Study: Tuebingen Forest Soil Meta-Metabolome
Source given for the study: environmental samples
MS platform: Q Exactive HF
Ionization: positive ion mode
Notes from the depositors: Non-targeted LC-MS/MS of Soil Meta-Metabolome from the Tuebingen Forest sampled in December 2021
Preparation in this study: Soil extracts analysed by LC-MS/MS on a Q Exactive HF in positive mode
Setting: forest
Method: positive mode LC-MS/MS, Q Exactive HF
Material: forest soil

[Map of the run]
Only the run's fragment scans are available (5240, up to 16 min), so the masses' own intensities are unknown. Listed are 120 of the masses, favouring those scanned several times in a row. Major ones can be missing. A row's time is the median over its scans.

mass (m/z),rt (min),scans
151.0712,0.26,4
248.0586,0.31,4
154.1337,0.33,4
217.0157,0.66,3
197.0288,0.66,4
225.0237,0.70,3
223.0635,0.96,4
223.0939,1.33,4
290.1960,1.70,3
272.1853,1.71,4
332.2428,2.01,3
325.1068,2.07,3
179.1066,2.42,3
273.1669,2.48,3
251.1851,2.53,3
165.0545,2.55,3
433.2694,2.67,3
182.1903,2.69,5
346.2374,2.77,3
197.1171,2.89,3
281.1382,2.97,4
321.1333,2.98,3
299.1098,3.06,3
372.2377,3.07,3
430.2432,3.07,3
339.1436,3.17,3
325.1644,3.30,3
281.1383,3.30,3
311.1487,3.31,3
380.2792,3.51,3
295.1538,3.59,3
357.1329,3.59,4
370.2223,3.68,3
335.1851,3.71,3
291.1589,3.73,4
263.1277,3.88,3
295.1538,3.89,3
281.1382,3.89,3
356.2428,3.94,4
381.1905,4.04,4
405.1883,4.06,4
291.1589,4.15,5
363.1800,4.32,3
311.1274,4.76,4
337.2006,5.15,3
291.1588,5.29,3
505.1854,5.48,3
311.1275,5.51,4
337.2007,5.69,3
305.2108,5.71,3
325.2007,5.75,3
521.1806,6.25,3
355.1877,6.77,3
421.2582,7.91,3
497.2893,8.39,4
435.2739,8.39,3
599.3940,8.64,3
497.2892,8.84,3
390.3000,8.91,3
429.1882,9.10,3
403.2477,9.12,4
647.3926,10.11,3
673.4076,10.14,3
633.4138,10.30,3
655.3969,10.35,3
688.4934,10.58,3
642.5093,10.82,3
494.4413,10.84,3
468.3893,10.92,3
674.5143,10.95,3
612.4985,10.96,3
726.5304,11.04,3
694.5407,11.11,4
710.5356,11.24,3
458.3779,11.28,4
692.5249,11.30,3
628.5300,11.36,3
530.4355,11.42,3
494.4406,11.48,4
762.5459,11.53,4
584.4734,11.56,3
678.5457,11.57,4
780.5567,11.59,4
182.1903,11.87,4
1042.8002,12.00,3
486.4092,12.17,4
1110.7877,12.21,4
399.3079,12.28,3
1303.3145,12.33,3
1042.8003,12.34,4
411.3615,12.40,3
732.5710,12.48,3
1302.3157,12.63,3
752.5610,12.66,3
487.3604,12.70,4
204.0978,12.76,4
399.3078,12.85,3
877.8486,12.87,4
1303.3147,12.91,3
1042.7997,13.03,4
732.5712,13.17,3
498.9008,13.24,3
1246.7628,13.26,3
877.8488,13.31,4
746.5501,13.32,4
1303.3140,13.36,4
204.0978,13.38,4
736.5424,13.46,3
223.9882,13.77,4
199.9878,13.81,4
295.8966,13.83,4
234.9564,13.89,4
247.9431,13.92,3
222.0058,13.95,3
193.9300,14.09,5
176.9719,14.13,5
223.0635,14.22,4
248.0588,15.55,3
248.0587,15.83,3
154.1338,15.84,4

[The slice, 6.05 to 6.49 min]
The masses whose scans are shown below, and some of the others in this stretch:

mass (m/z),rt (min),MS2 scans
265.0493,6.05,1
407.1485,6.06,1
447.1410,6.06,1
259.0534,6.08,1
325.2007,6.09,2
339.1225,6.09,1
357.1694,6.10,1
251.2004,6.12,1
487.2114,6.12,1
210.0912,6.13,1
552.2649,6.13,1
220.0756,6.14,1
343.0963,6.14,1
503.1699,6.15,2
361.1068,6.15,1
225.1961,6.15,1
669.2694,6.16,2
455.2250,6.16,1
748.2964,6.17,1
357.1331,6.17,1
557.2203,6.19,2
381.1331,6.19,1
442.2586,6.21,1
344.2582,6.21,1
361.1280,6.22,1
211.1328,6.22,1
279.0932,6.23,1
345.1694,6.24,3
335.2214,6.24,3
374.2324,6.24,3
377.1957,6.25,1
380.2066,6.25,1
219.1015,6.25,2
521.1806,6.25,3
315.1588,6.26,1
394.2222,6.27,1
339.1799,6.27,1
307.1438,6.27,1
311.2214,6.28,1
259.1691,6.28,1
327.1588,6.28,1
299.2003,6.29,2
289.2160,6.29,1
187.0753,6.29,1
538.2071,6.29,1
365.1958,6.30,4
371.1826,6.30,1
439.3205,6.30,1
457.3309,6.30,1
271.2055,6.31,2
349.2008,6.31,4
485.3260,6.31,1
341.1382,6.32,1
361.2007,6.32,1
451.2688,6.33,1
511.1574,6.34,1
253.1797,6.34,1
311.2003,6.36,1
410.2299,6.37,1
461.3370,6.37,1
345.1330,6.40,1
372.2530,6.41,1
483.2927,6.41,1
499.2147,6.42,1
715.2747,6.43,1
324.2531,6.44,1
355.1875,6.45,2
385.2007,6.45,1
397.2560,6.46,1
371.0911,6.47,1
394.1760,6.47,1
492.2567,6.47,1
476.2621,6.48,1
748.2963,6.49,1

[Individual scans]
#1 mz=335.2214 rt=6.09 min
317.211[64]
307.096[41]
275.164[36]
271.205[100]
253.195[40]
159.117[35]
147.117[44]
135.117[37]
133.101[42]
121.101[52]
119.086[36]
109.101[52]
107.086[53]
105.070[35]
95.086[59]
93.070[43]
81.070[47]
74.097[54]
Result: Neutral losses: H2O to 317.211, CH2O2 + H2O to 271.205. Fragments: 317.211 C20H29O3+, 109.101 C8H13+, 107.086 C8H11+, 95.086 C7H11+. Likely formula C20H30O4 ([M+H]+, ion C20H31O4+). (p = 0.77).
Possible structures for C20H30O4 [M+H]+ (probability):
  C=CC1(C)CC(O)C2(CCC3C(C)(C(=O)O)CCCC3(C)C2=O)C1 16%
  something else 84%

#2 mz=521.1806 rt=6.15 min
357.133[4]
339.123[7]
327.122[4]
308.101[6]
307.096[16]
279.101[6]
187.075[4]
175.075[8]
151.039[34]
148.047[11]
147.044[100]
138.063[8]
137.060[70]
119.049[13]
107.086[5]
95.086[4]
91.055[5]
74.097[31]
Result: Peaks explained: 307.096 C19H15O4+, 151.039 C8H7O3+, 147.044 C9H7O2+, 137.060 C8H9O2+. Likely formula C29H28O9 ([M+H]+, ion C29H29O9+). (p = 0.95)

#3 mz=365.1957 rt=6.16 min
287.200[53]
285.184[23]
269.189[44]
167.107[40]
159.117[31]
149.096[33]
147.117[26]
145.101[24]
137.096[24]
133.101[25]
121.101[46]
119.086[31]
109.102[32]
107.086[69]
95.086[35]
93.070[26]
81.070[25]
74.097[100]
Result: Assigned product ions: 269.189 C19H25O+, 167.107 C10H15O2+, 107.086 C8H11+, 95.086 C7H11+. The ion is C20H29O6+. (p = 0.99)

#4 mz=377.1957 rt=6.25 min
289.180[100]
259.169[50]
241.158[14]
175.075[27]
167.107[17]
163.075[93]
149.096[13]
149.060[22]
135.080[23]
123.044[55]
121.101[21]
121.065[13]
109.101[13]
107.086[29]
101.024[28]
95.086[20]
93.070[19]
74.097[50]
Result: Peaks explained: 289.180 C18H25O3+, 163.075 C10H11O2+. Likely formula C21H28O6 ([M+H]+, ion C21H29O6+). (p = 1.00).
Possible structures for C21H28O6 [M+H]+ (probability):
  CC1(COC(=O)CCC(=O)O)CCCC2(C)C3CCC(=O)C=C3C(=O)CC12 21%
  something else 79%

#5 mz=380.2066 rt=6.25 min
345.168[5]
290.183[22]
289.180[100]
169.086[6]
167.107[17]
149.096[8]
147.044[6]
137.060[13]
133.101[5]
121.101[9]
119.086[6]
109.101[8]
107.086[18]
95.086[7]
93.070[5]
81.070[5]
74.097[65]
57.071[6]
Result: Assigned ions: 289.180 C18H25O3+, 167.107 C10H15O2+, 137.060 C8H9O2+, 109.101 C8H13+, 107.086 C8H11+, 95.086 C7H11+. The ion is C20H30NO6+. (p = 1.00)

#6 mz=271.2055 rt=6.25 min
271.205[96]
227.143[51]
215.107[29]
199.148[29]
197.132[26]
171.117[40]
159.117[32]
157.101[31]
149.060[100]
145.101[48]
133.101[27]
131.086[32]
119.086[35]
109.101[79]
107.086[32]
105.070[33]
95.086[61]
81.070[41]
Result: Fragment formulas: 227.143 C16H19O+, 119.086 C9H11+, 109.101 C8H13+, 105.070 C8H9+, 95.086 C7H11+, 81.070 C6H9+. The ion is C19H27O+. (p = 1.00)

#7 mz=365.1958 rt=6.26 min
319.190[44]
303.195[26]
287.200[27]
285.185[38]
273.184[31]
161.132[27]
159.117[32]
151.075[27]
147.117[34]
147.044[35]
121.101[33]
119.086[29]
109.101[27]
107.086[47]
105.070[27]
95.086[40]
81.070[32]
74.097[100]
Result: Neutral losses: CH2O2 to 319.190. Assigned ions: 319.190 C19H27O4+, 107.086 C8H11+. Likely formula C20H28O6 ([M+H]+, ion C20H29O6+). (p = 0.74)

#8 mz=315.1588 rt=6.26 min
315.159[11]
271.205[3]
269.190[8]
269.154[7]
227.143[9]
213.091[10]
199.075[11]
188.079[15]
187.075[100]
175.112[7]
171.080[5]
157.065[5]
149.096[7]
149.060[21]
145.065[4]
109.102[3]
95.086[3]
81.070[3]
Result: Peaks explained: 213.091 C14H13O2+, 199.075 C13H11O2+, 187.075 C12H11O2+, 149.060 C9H9O2+. Best ion formula, uncertain: C19H23O4+. (p = 0.81)

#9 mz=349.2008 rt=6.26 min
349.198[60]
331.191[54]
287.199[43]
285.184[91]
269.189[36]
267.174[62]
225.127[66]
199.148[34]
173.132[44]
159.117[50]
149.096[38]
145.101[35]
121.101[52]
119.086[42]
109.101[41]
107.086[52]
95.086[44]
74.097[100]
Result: Neutral losses: H2O to 331.191, CH2O2 + H2O to 285.184. By mass alone: 119.086 C9H11+, 109.101 C8H13+, 107.086 C8H11+, 95.086 C7H11+.

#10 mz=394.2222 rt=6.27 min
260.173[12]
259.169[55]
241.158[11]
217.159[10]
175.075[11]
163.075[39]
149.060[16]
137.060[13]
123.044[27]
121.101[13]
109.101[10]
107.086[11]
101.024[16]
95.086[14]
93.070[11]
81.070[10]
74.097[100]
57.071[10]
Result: Comes out with scan 4, and the two masses fit one molecule, C21H28O6, as [M+H]+ there and [M+NH4]+ here. The ion is then C21H32NO6+.

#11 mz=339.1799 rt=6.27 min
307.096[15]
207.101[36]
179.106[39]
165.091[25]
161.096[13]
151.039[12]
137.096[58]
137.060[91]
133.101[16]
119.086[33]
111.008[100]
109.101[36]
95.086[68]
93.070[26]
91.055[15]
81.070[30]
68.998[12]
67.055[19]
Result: Assigned product ions: 137.060 C8H9O2+, 111.008 C5H3O3+. Likely formula C18H26O6 ([M+H]+, ion C18H27O6+). (p = 0.91).
Possible structures for C18H26O6 [M+H]+ (probability):
  pinolidoxin, CC=CC=CC(=O)OC1CCC=CC(O)C(O)C(CCC)OC1=O 7%
  CC=C(C)C(O)C(C)C=CC(O)CC(O)Cc1cc(O)cc(=O)o1 5%
  something else 88%

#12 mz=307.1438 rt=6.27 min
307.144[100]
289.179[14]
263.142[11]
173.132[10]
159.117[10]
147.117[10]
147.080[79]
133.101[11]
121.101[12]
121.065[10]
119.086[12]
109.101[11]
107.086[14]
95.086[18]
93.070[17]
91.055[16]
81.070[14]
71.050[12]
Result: Best ion formula, uncertain: C19H19N2O2+. The call may need more than this one scan. (p = 0.66)

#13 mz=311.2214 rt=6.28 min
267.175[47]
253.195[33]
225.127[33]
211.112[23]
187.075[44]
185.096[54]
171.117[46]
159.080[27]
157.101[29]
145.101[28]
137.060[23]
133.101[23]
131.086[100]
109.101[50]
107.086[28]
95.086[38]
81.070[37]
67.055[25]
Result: Fragments: 109.101 C8H13+, 107.086 C8H11+, 95.086 C7H11+, 81.070 C6H9+. Best ion formula, uncertain: C18H31O4+. (p = 0.77)

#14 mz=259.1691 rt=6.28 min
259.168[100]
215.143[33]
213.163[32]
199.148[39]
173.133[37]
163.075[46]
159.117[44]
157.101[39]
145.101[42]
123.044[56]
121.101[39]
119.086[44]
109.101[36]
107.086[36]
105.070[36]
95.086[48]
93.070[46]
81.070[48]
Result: Fragment formulas: 163.075 C10H11O2+, 123.044 C7H7O2+, 119.086 C9H11+, 95.086 C7H11+, 93.070 C7H9+, 81.070 C6H9+. The ion is C17H23O2+. (p = 0.99)

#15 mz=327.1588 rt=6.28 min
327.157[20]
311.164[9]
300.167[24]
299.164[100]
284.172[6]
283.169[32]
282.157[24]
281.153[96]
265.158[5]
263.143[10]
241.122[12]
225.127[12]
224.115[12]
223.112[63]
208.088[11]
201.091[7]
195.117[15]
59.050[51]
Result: Fragments: 299.164 C19H23O3+, 283.169 C19H23O2+, 281.153 C19H21O2+, 223.112 C16H15O+, 195.117 C15H15+, 59.050 C3H7O+. The ion is C20H23O4+. (p = 1.00).
Possible structures (probability):
  CC12CCCC3(C)C1=C(OC2=O)C(=O)c1cc(C(C)(C)O)ccc13 as [M+H]+ 32%
  Cc1c2c3c(cc(=O)c1C)CCC14C(=O)OC(CC1C)C(C2)C34O as [M+H]+ 6%
  CC1(C(=O)O)CCCC2(C)C1=C(O)C(=O)c1cc(C(C)(C)O)ccc12 as [M+H-H2O]+ 5%
  Cc1cc(=O)c(C)c2c3c1CC1C4CC(C)C(CC2)(C(=O)O4)C31O as [M+H]+ 5%
  something else 52%

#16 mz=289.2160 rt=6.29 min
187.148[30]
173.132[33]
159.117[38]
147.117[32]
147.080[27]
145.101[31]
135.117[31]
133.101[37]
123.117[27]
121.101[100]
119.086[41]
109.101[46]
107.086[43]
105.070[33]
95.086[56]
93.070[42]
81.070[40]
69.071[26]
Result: Assigned product ions: 109.101 C8H13+, 107.086 C8H11+, 95.086 C7H11+, 93.070 C7H9+. The ion is C19H29O2+. (p = 1.00)

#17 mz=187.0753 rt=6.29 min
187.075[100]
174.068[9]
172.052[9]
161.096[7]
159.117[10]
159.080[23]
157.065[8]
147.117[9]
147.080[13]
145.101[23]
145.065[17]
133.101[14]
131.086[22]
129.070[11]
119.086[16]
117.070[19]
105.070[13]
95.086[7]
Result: Fragment formulas: 159.080 C11H11O+, 145.065 C10H9O+, 117.070 C9H9+. The ion is C12H11O2+. (p = 1.00)

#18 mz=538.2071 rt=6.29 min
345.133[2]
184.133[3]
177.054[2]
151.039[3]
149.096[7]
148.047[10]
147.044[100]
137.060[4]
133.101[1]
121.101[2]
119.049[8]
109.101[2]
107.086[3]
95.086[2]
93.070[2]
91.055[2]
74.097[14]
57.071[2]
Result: Appears at about the same time as scan 2, and together they fit one molecule, C29H28O9, as [M+H]+ there and [M+NH4]+ here. The ion is then C29H32NO9+.

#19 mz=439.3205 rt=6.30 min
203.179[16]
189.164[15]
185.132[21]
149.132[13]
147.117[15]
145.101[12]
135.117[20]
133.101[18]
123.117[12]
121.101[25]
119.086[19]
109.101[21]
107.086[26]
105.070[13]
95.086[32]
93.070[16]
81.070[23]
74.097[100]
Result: Peaks explained: 185.132 C14H17+, 119.086 C9H11+, 109.101 C8H13+, 107.086 C8H11+, 95.086 C7H11+, 81.070 C6H9+. The ion is C29H43O3+. (p = 0.99)

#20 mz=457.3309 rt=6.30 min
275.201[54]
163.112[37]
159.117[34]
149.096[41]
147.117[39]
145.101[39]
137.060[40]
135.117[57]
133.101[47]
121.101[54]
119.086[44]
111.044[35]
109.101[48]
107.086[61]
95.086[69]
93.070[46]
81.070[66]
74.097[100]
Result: Fragment formulas: 95.086 C7H11+, 81.070 C6H9+. Best ion formula, uncertain: C29H45O4+. (p = 0.83)

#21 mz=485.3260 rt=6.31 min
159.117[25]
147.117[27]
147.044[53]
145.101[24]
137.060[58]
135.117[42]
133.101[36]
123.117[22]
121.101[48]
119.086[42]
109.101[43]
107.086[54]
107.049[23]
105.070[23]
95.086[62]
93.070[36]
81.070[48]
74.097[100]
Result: Assigned product ions: 147.044 C9H7O2+, 137.060 C8H9O2+, 109.101 C8H13+, 107.086 C8H11+, 95.086 C7H11+, 81.070 C6H9+. The ion is C30H45O5+. (p = 0.99)

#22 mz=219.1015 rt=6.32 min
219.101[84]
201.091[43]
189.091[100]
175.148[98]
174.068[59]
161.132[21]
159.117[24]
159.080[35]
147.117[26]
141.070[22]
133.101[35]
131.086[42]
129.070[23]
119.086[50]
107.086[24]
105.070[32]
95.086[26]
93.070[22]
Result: Peaks explained: 201.091 C13H13O2+, 189.091 C12H13O2+, 159.080 C11H11O+, 119.086 C9H11+, 105.070 C8H9+, 95.086 C7H11+. The ion is C13H15O3+. (p = 1.00).
Possible structures for C13H16O4 [M+H-H2O]+ (probability):
  COc1cc(C2OCC3COCC32)ccc1O 19%
  COc1cc(C23COCC2COC3)ccc1O 7%
  CC(=O)c1ccc2c(c1)C(O)C(C(C)(C)O)O2 7%
  something else 67%

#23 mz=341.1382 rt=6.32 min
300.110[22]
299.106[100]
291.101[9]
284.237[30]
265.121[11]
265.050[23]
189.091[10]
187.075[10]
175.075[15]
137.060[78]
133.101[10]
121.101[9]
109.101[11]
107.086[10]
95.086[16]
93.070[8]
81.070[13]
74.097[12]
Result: Fragments: 189.091 C12H13O2+, 175.075 C11H11O2+, 137.060 C8H9O2+, 109.101 C8H13+, 95.086 C7H11+, 81.070 C6H9+. The ion is C20H21O5+. Some main peaks are unassigned, so the spectrum may be mixed.

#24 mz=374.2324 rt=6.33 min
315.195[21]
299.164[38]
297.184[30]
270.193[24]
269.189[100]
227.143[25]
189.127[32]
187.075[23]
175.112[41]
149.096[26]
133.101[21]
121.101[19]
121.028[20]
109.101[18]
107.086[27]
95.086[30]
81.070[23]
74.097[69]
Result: Assigned ions: 299.164 C19H23O3+, 269.189 C19H25O+, 189.127 C13H17O+, 175.112 C12H15O+. Best ion formula, uncertain: C22H32NO4+. (p = 0.79)

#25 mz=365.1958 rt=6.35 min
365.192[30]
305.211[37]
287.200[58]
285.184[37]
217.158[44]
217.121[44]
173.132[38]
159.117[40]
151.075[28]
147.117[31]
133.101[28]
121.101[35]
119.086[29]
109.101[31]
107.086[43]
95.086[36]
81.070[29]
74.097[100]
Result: Peaks explained: 287.200 C19H27O2+, 217.158 C15H21O+, 107.086 C8H11+. The ion is C20H29O6+. (p = 0.99)

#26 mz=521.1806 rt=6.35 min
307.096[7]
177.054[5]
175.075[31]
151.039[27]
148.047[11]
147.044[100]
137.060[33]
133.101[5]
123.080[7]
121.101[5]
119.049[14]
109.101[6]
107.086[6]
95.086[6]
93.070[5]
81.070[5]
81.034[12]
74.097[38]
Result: Peaks explained: 175.075 C11H11O2+, 151.039 C8H7O3+, 147.044 C9H7O2+, 137.060 C8H9O2+, 119.049 C8H7O+, 81.034 C5H5O+. Likely formula C29H28O9 ([M+H]+, ion C29H29O9+). (p = 0.93)

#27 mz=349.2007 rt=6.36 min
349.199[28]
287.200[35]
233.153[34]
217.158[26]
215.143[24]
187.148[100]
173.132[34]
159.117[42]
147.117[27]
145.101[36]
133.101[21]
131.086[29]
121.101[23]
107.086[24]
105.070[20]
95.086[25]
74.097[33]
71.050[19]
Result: Neutral losses: C5H8O4 to 217.158, C6H10O5 to 187.148. Fragment formulas: 287.200 C19H27O2+, 233.153 C15H21O2+, 187.148 C14H19+. Likely formula C20H28O5 ([M+H]+, ion C20H29O5+). (p = 0.85)

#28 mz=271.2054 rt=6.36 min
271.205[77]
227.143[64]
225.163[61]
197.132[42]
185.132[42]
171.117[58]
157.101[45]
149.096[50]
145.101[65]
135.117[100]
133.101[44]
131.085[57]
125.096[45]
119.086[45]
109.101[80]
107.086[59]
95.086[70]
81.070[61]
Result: Assigned product ions: 227.143 C16H19O+, 109.101 C8H13+, 95.086 C7H11+. The ion is C19H27O+. (p = 1.00)

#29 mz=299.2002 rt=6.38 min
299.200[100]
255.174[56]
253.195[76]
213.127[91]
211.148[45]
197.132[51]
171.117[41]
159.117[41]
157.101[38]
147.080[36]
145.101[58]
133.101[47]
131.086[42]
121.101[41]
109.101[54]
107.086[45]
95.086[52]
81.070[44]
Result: Assigned product ions: 255.174 C18H23O+, 253.195 C19H25+, 213.127 C15H17O+, 109.101 C8H13+. The ion is C20H27O2+. (p = 1.00)

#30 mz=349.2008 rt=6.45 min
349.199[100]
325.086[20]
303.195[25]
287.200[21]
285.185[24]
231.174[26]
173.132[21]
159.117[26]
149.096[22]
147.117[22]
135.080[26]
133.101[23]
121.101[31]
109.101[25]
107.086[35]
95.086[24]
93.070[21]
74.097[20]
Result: Neutral losses: CH2O2 to 303.195, CH2O2 + H2O to 285.185. Assigned product ions: 231.174 C16H23O+, 135.080 C9H11O+, 107.086 C8H11+. Likely formula C20H28O5 ([M+H]+, ion C20H29O5+). (p = 0.73)

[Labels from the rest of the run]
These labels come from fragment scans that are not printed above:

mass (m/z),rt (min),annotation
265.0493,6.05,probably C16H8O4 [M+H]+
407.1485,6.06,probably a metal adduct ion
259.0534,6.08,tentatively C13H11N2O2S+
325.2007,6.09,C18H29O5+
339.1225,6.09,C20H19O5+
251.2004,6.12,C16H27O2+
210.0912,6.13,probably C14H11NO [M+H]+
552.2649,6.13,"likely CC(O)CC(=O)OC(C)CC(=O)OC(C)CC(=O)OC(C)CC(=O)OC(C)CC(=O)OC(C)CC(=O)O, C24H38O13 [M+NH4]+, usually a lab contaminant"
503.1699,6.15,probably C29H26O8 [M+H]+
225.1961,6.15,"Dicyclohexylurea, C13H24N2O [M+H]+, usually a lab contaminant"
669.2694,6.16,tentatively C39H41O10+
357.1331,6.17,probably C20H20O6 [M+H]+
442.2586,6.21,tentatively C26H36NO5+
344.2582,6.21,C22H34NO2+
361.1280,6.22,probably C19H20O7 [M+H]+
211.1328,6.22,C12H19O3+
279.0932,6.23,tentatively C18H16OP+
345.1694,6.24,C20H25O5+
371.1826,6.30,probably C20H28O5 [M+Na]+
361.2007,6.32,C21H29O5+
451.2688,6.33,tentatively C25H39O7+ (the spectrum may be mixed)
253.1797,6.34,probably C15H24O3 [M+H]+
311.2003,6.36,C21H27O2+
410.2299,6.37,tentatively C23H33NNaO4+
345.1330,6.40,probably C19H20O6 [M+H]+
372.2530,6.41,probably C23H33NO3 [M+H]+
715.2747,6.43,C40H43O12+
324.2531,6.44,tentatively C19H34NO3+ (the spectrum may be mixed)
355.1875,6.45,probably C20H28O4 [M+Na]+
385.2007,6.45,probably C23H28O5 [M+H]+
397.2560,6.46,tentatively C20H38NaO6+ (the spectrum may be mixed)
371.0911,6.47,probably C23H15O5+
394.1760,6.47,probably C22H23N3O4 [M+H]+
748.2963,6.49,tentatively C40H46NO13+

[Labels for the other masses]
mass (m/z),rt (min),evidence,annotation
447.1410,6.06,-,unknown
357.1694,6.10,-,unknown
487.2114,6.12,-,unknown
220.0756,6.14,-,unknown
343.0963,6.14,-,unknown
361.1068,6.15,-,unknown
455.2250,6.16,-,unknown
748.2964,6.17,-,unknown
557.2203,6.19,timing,"probably [M+Na]+ of the molecule that gives 552.2649 (C24H38O13), usually a lab contaminant"
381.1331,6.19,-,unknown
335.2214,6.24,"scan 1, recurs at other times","probably C20H30O4 [M+H]+ (perhaps background, or a peak's tail)"
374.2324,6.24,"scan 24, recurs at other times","tentatively C22H32NO4+ (perhaps background, or a peak's tail)"
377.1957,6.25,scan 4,probably C21H28O6 [M+H]+
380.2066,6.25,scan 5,C20H30NO6+
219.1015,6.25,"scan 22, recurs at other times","C13H15O3+ (perhaps background, or a peak's tail)"
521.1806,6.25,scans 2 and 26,probably C29H28O9 [M+H]+
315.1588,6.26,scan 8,tentatively C19H23O4+
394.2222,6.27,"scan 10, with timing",probably [M+NH4]+ of the molecule that gives 377.1957 (C21H28O6)
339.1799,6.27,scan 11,probably C18H26O6 [M+H]+
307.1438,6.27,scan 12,tentatively C19H19N2O2+
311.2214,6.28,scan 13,tentatively C18H31O4+
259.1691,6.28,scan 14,C17H23O2+
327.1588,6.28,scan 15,C20H23O4+
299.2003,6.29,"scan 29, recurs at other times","C20H27O2+ (perhaps background, or a peak's tail)"
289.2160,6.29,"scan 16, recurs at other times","C19H29O2+ (perhaps background, or a peak's tail)"
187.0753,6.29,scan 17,C12H11O2+
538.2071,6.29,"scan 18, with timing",probably [M+NH4]+ of the molecule that gives 521.1806 (C29H28O9)
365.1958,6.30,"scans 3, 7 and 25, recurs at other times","probably C20H28O6 [M+H]+ (perhaps background, or a peak's tail)"
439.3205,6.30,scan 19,C29H43O3+
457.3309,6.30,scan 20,tentatively C29H45O4+
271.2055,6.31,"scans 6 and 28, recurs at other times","C19H27O+ (perhaps background, or a peak's tail)"
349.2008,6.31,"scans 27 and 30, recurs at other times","probably C20H28O5 [M+H]+ (perhaps background, or a peak's tail)"
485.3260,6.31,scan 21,C30H45O5+
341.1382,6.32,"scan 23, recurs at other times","probably C20H21O5+ (the spectrum may be mixed) (perhaps background, or a peak's tail)"
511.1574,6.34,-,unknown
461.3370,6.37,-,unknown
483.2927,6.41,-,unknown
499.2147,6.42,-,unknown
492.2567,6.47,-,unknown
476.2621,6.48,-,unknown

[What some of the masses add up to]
- At 6.13 min, 2 masses probably come from one molecule, likely CC(O)CC(=O)OC(C)CC(=O)OC(C)CC(=O)OC(C)CC(=O)OC(C)CC(=O)OC(C)CC(=O)O (C24H38O13), usually a lab contaminant: 552.2649 [M+NH4]+ and 557.2203 [M+Na]+.
- At 6.25 min, 2 masses probably come from one molecule, C21H28O6: 377.1957 [M+H]+ and 394.2222 [M+NH4]+.
- At 6.25 min, 2 masses probably come from one molecule, C29H28O9: 521.1806 [M+H]+ and 538.2071 [M+NH4]+.